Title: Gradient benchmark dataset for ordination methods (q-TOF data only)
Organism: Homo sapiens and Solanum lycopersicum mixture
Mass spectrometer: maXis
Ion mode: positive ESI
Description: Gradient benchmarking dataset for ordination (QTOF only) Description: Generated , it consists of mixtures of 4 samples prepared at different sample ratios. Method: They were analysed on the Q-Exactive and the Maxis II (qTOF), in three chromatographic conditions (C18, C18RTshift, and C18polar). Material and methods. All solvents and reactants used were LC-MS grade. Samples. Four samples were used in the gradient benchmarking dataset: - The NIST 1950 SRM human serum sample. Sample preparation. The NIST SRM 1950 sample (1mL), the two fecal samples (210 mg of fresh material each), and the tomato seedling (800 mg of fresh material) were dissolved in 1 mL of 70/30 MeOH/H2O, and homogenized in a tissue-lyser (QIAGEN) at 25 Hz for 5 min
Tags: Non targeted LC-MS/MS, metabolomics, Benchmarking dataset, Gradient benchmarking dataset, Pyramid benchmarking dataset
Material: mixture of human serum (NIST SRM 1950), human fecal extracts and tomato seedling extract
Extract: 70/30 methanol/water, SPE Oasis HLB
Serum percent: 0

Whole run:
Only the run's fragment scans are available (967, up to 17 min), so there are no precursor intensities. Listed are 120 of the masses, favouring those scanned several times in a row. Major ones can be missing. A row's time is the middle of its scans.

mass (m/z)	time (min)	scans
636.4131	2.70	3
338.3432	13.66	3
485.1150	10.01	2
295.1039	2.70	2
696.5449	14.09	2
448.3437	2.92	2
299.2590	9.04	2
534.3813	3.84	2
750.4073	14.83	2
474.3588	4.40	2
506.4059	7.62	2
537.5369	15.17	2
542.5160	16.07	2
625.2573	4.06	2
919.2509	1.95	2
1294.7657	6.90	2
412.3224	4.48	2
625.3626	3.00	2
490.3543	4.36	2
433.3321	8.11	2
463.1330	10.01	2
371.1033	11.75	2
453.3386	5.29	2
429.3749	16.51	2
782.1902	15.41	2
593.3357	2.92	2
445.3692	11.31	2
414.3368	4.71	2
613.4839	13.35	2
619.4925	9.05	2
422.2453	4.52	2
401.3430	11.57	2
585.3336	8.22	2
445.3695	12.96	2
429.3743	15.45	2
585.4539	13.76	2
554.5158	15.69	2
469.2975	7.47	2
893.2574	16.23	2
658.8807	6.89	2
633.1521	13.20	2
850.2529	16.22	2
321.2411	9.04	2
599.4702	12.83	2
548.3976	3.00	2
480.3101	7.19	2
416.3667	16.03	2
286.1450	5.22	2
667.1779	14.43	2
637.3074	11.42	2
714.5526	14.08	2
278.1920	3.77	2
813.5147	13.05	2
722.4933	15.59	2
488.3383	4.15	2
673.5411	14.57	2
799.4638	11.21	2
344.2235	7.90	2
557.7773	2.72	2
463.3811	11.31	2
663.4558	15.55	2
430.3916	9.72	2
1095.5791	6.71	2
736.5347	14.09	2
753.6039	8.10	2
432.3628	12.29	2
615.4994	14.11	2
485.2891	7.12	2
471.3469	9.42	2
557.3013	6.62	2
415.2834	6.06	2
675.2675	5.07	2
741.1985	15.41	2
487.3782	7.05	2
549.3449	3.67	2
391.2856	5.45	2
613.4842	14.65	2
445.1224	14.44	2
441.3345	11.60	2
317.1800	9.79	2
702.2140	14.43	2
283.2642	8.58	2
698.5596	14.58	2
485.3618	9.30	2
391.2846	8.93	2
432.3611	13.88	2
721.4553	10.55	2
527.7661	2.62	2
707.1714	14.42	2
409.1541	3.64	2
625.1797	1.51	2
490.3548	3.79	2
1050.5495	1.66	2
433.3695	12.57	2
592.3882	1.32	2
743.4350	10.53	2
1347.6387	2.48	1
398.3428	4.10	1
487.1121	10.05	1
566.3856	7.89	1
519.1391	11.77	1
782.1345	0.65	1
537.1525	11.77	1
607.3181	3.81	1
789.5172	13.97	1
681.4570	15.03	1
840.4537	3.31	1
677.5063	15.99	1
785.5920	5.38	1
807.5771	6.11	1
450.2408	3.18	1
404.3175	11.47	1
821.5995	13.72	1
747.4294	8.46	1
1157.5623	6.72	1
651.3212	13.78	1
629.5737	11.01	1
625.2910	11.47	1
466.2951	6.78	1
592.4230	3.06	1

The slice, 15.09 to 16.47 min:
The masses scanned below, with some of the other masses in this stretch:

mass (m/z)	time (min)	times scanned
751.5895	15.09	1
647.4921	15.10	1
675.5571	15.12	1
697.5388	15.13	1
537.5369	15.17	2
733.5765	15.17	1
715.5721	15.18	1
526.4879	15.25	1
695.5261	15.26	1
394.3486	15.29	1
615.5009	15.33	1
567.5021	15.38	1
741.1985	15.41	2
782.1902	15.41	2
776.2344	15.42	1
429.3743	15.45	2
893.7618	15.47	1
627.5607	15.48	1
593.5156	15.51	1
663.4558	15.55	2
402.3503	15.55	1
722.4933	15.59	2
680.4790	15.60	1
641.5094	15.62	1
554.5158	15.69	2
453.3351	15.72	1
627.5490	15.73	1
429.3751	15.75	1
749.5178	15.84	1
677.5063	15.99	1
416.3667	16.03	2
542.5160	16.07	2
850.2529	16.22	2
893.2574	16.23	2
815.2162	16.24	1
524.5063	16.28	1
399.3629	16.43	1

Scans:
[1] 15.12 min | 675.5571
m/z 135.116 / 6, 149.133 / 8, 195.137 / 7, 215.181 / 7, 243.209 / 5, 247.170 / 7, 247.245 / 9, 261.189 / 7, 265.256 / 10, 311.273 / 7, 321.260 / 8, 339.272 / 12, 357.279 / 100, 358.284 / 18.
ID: Best ion formula, uncertain: C42H75O6+. Another ion of the same compound would help confirm this. Confidence 0.63.
Peaks: m/z 135.116 C10H15+; m/z 149.133 C11H17+; m/z 247.170 C16H23O2+; m/z 311.273 C23H35+; m/z 357.279 C24H37O2+

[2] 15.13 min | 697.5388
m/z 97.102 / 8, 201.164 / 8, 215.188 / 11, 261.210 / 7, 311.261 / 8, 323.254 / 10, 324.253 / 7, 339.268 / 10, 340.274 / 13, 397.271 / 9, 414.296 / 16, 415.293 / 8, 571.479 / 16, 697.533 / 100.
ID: Best ion formula, uncertain: C42H74NaO6+. This scan alone may not settle the call.

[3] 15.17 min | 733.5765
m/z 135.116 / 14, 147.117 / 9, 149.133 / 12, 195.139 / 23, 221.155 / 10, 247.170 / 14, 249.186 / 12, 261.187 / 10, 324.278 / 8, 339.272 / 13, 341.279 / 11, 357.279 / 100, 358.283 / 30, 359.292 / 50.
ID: Best ion formula, uncertain: C48H77O5+. This scan alone may not settle the call. Confidence 0.75.
Peaks: m/z 147.117 C11H15+; m/z 149.133 C11H17+; m/z 195.139 C12H19O2+; m/z 221.155 C14H21O2+; m/z 247.170 C16H23O2+; m/z 249.186 C16H25O2+; m/z 357.279 C24H37O2+

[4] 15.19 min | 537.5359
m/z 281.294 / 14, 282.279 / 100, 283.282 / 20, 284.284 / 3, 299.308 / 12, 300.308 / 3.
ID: Tentatively N-[2-(hexadecanoylamino)ethyl]hexadecanamide, CCCCCCCCCCCCCCCC(=O)NCCNC(=O)CCCCCCCCCCCCCCC or a related isomer (C34H68N2O2, [M+H]+). Confidence 0.51.
Ranked candidates for C34H68N2O2 [M+H]+: N-[2-(hexadecanoylamino)ethyl]hexadecanamide, CCCCCCCCCCCCCCCC(=O)NCCNC(=O)CCCCCCCCCCCCCCC: 0.50; something else: 0.50
Peaks: m/z 281.294 C18H37N2+; m/z 282.279 C18H36NO+

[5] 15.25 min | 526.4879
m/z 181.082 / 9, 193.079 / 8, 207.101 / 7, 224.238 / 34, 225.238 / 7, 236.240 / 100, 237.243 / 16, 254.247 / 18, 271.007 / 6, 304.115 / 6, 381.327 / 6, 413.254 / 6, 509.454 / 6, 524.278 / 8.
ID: Best ion formula, uncertain: C32H64NO4+. This scan alone may not settle the call. Much of the strong signal is not assigned to this ion.

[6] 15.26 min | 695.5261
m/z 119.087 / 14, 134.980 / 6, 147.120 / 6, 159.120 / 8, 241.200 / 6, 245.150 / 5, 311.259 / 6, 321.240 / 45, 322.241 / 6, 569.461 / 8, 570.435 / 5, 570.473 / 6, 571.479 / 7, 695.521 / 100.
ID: Best ion formula, uncertain: C42H72NaO6+. Another ion of the same compound would help confirm this.

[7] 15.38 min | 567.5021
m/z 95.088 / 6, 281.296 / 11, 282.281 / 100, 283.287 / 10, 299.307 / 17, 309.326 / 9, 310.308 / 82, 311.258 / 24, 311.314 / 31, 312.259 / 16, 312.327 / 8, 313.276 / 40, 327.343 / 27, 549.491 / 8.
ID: Ion formula C35H67O5+; adduct and structure open. Much of the strong signal is not assigned to this ion.

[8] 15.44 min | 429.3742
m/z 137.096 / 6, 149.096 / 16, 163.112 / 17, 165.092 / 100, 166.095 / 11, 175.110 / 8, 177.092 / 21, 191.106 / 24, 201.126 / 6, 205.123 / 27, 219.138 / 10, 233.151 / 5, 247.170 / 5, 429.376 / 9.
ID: C29H49O2+; most likely C29H48O2 as [M+H]+. No structure assigned. Confidence 0.72.
Peaks: m/z 137.096 C9H13O+; m/z 149.096 C10H13O+; m/z 163.112 C11H15O+; m/z 165.092 C10H13O2+; m/z 177.092 C11H13O2+; m/z 191.106 C12H15O2+; m/z 205.123 C13H17O2+; m/z 219.138 C14H19O2+; m/z 247.170 C16H23O2+; m/z 429.376 C29H49O2+ (precursor)

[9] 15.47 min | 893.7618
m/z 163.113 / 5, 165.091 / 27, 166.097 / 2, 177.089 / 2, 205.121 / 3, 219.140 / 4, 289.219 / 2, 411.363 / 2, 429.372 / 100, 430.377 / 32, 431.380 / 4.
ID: Ion formula C58H101O6+; adduct and structure open. This scan alone may not settle the call. Confidence 0.93.
Peaks: m/z 163.113 C11H15O+; m/z 165.091 C10H13O2+; m/z 429.372 C29H49O2+

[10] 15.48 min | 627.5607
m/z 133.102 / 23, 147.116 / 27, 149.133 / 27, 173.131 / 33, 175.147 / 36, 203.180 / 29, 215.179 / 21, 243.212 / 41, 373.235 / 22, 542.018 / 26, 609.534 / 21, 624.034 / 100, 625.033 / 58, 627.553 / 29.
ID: Fragments with one fitting formula: 149.133 C11H17+, 147.116 C11H15+, 133.102 C10H13+. No confident formula. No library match.

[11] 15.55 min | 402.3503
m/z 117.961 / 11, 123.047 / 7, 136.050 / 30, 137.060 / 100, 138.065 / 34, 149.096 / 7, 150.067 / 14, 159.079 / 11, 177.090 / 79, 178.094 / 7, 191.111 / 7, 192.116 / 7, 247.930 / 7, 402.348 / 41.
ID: Fragments with one fitting formula: 136.050 C6H6N3O+. No confident formula. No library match.

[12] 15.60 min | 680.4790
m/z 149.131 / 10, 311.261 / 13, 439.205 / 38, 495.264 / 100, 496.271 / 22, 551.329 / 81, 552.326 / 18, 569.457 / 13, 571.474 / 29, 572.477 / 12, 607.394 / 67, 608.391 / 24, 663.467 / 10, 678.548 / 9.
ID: [M+NH4]+ of C42H63O4P; best candidate, uncertain: Tris(2,4-di-tert-butylphenyl)phosphate, CC(C)(C)c1ccc(OP(=O)(Oc2ccc(C(C)(C)C)cc2C(C)(C)C)Oc2ccc(C(C)(C)C)cc2C(C)(C)C)c(C(C)(C)C)c1. Confidence 0.68. Class: Organic phosphoric acids and derivatives.
Ranked candidates for C42H63O4P [M+NH4]+: Tris(2,4-di-tert-butylphenyl)phosphate, CC(C)(C)c1ccc(OP(=O)(Oc2ccc(C(C)(C)C)cc2C(C)(C)C)Oc2ccc(C(C)(C)C)cc2C(C)(C)C)c(C(C)(C)C)c1: 0.68; something else: 0.32
Peaks: m/z 311.261 C22H33N+•; m/z 439.205 C26H32O4P+; m/z 495.264 C30H40O4P+; m/z 551.329 C34H48O4P+; m/z 552.326 C33H47NO4P+; m/z 607.394 C38H56O4P+ loss of C4H11N

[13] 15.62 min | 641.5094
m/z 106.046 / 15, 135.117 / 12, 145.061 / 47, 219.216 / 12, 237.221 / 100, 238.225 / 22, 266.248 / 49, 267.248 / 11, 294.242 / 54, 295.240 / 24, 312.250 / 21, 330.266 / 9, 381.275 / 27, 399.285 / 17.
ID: C36H69N2O7+; most likely C36H68N2O7 as [M+H]+. No structure assigned. Confidence 0.97.
Ranked candidates for C36H68N2O7 [M+H]+: Topostin D (D640), CCCCCCCCCCCCCC(CC(=O)NCC(=O)NC(CO)C(=O)O)OC(=O)CCCCCCCCCCCC(C)C: 0.21; CC(C)CCCCCCCCCCCC(=O)OC(CCCCCCCCCCC(C)C)CC(=O)NCC(=O)NC(CO)C(=O)O: 0.20; NAGlySer 15:0/16:0, CCCCCCCCCCCCCCC(=O)OC(CCCCCCCC)CCCCCCC(=O)NCC(=O)NC(CO)C(=O)O: 0.13; something else: 0.46
Peaks: m/z 135.117 C10H15+; m/z 145.061 C5H9N2O3+; m/z 237.221 C16H29O+; m/z 266.248 C17H32NO+; m/z 294.242 C18H32NO2+; m/z 330.266 C18H36NO4+; m/z 381.275 C21H37N2O4+; m/z 399.285 C21H39N2O5+

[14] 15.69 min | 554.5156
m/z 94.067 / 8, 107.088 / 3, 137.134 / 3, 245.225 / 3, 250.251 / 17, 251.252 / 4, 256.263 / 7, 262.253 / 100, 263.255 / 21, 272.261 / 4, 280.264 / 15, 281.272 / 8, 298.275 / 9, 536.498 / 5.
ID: Tentatively the lipid Cer 34:1;O3 (C34H67NO4, [M+H]+). This scan alone may not settle the call. Confidence 0.55.
Peaks: m/z 256.263 C16H34NO+; m/z 262.253 C18H32N+; m/z 280.264 C18H34NO+; m/z 298.275 C18H36NO2+

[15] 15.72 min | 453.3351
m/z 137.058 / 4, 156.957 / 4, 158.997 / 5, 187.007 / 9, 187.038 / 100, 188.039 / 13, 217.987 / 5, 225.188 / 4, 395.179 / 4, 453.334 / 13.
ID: Best ion formula, uncertain: C28H46NaO3+. Another ion of the same compound would help confirm this.

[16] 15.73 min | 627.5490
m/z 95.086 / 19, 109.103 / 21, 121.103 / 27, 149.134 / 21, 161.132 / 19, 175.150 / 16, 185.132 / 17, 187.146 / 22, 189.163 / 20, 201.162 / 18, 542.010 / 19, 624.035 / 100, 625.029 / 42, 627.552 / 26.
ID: No confident formula. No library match.

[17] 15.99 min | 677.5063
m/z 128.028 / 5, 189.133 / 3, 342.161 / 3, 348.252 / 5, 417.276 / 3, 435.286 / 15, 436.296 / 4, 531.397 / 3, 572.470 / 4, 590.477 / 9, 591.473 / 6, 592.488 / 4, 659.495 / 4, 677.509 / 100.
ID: Best ion formula, uncertain: C37H70N2NaO7+. This scan alone may not settle the call.

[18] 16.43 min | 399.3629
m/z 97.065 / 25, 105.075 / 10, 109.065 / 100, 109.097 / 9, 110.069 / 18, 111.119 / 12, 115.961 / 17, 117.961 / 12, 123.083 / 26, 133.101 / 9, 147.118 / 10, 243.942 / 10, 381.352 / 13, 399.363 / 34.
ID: Ion formula C28H47O+; adduct and structure open. Confidence 0.99.
Ranked candidates for C28H46O [M+H]+: CCC(C)CCCC(C)C1CCC2C3CCC4=CC(=O)CCC4(C)C3CCC12C: 0.21; campest-4-en-3-one, CC(C)C(C)CCC(C)C1CCC2C3CCC4=CC(=O)CCC4(C)C3CCC12C: 0.10; Dihydrotachysterol, CC1CCC(O)CC1=CC=C1CCCC2(C)C1CCC2C(C)C=CC(C)C(C)C: 0.08; CC(C)CCCC(C)C1CCC2C3C(C)CC4=CC(=O)CCC4(C)C3CCC12C: 0.04; CCC(CCCC(C)C)C1CCC2C3CCC4=CC(=O)CCC4(C)C3CCC12C: 0.03; something else: 0.54
Peaks: m/z 97.065 C6H9O+; m/z 109.065 C7H9O+; m/z 133.101 C10H13+; m/z 381.352 C28H45+ loss of H2O; m/z 399.363 C28H47O+ (precursor)

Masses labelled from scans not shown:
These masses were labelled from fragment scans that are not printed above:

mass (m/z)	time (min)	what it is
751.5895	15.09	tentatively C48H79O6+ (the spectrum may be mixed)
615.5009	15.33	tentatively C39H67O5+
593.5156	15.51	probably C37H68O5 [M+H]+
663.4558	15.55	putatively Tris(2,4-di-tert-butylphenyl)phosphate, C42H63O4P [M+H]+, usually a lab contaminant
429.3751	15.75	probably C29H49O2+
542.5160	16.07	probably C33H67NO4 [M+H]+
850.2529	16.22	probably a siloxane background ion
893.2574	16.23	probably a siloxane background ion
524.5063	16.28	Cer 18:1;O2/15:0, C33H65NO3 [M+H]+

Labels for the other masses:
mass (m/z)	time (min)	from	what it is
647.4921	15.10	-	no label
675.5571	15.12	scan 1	tentatively C42H75O6+
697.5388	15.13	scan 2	tentatively C42H74NaO6+
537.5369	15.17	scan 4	tentatively N-[2-(hexadecanoylamino)ethyl]hexadecanamide or an isomer, C34H68N2O2 [M+H]+, usually a lab contaminant
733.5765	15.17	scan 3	tentatively C48H77O5+
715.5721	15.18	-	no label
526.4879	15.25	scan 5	tentatively C32H64NO4+ (the spectrum may be mixed)
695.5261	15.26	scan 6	tentatively C42H72NaO6+
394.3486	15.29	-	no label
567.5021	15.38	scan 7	probably C35H67O5+ (the spectrum may be mixed)
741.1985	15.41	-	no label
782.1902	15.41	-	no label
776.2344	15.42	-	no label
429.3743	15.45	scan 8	probably C29H48O2 [M+H]+
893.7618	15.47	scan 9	probably C58H101O6+
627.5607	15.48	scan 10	no label
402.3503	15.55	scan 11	no label
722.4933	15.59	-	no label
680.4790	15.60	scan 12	tentatively Tris(2,4-di-tert-butylphenyl)phosphate, C42H63O4P [M+NH4]+, usually a lab contaminant
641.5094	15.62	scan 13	probably C36H68N2O7 [M+H]+
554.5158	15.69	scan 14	tentatively Cer 34:1;O3, C34H67NO4 [M+H]+
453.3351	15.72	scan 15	tentatively C28H46NaO3+
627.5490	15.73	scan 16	no label
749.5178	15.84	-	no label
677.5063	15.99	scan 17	tentatively C37H70N2NaO7+
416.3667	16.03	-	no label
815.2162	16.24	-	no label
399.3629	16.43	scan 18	C28H47O+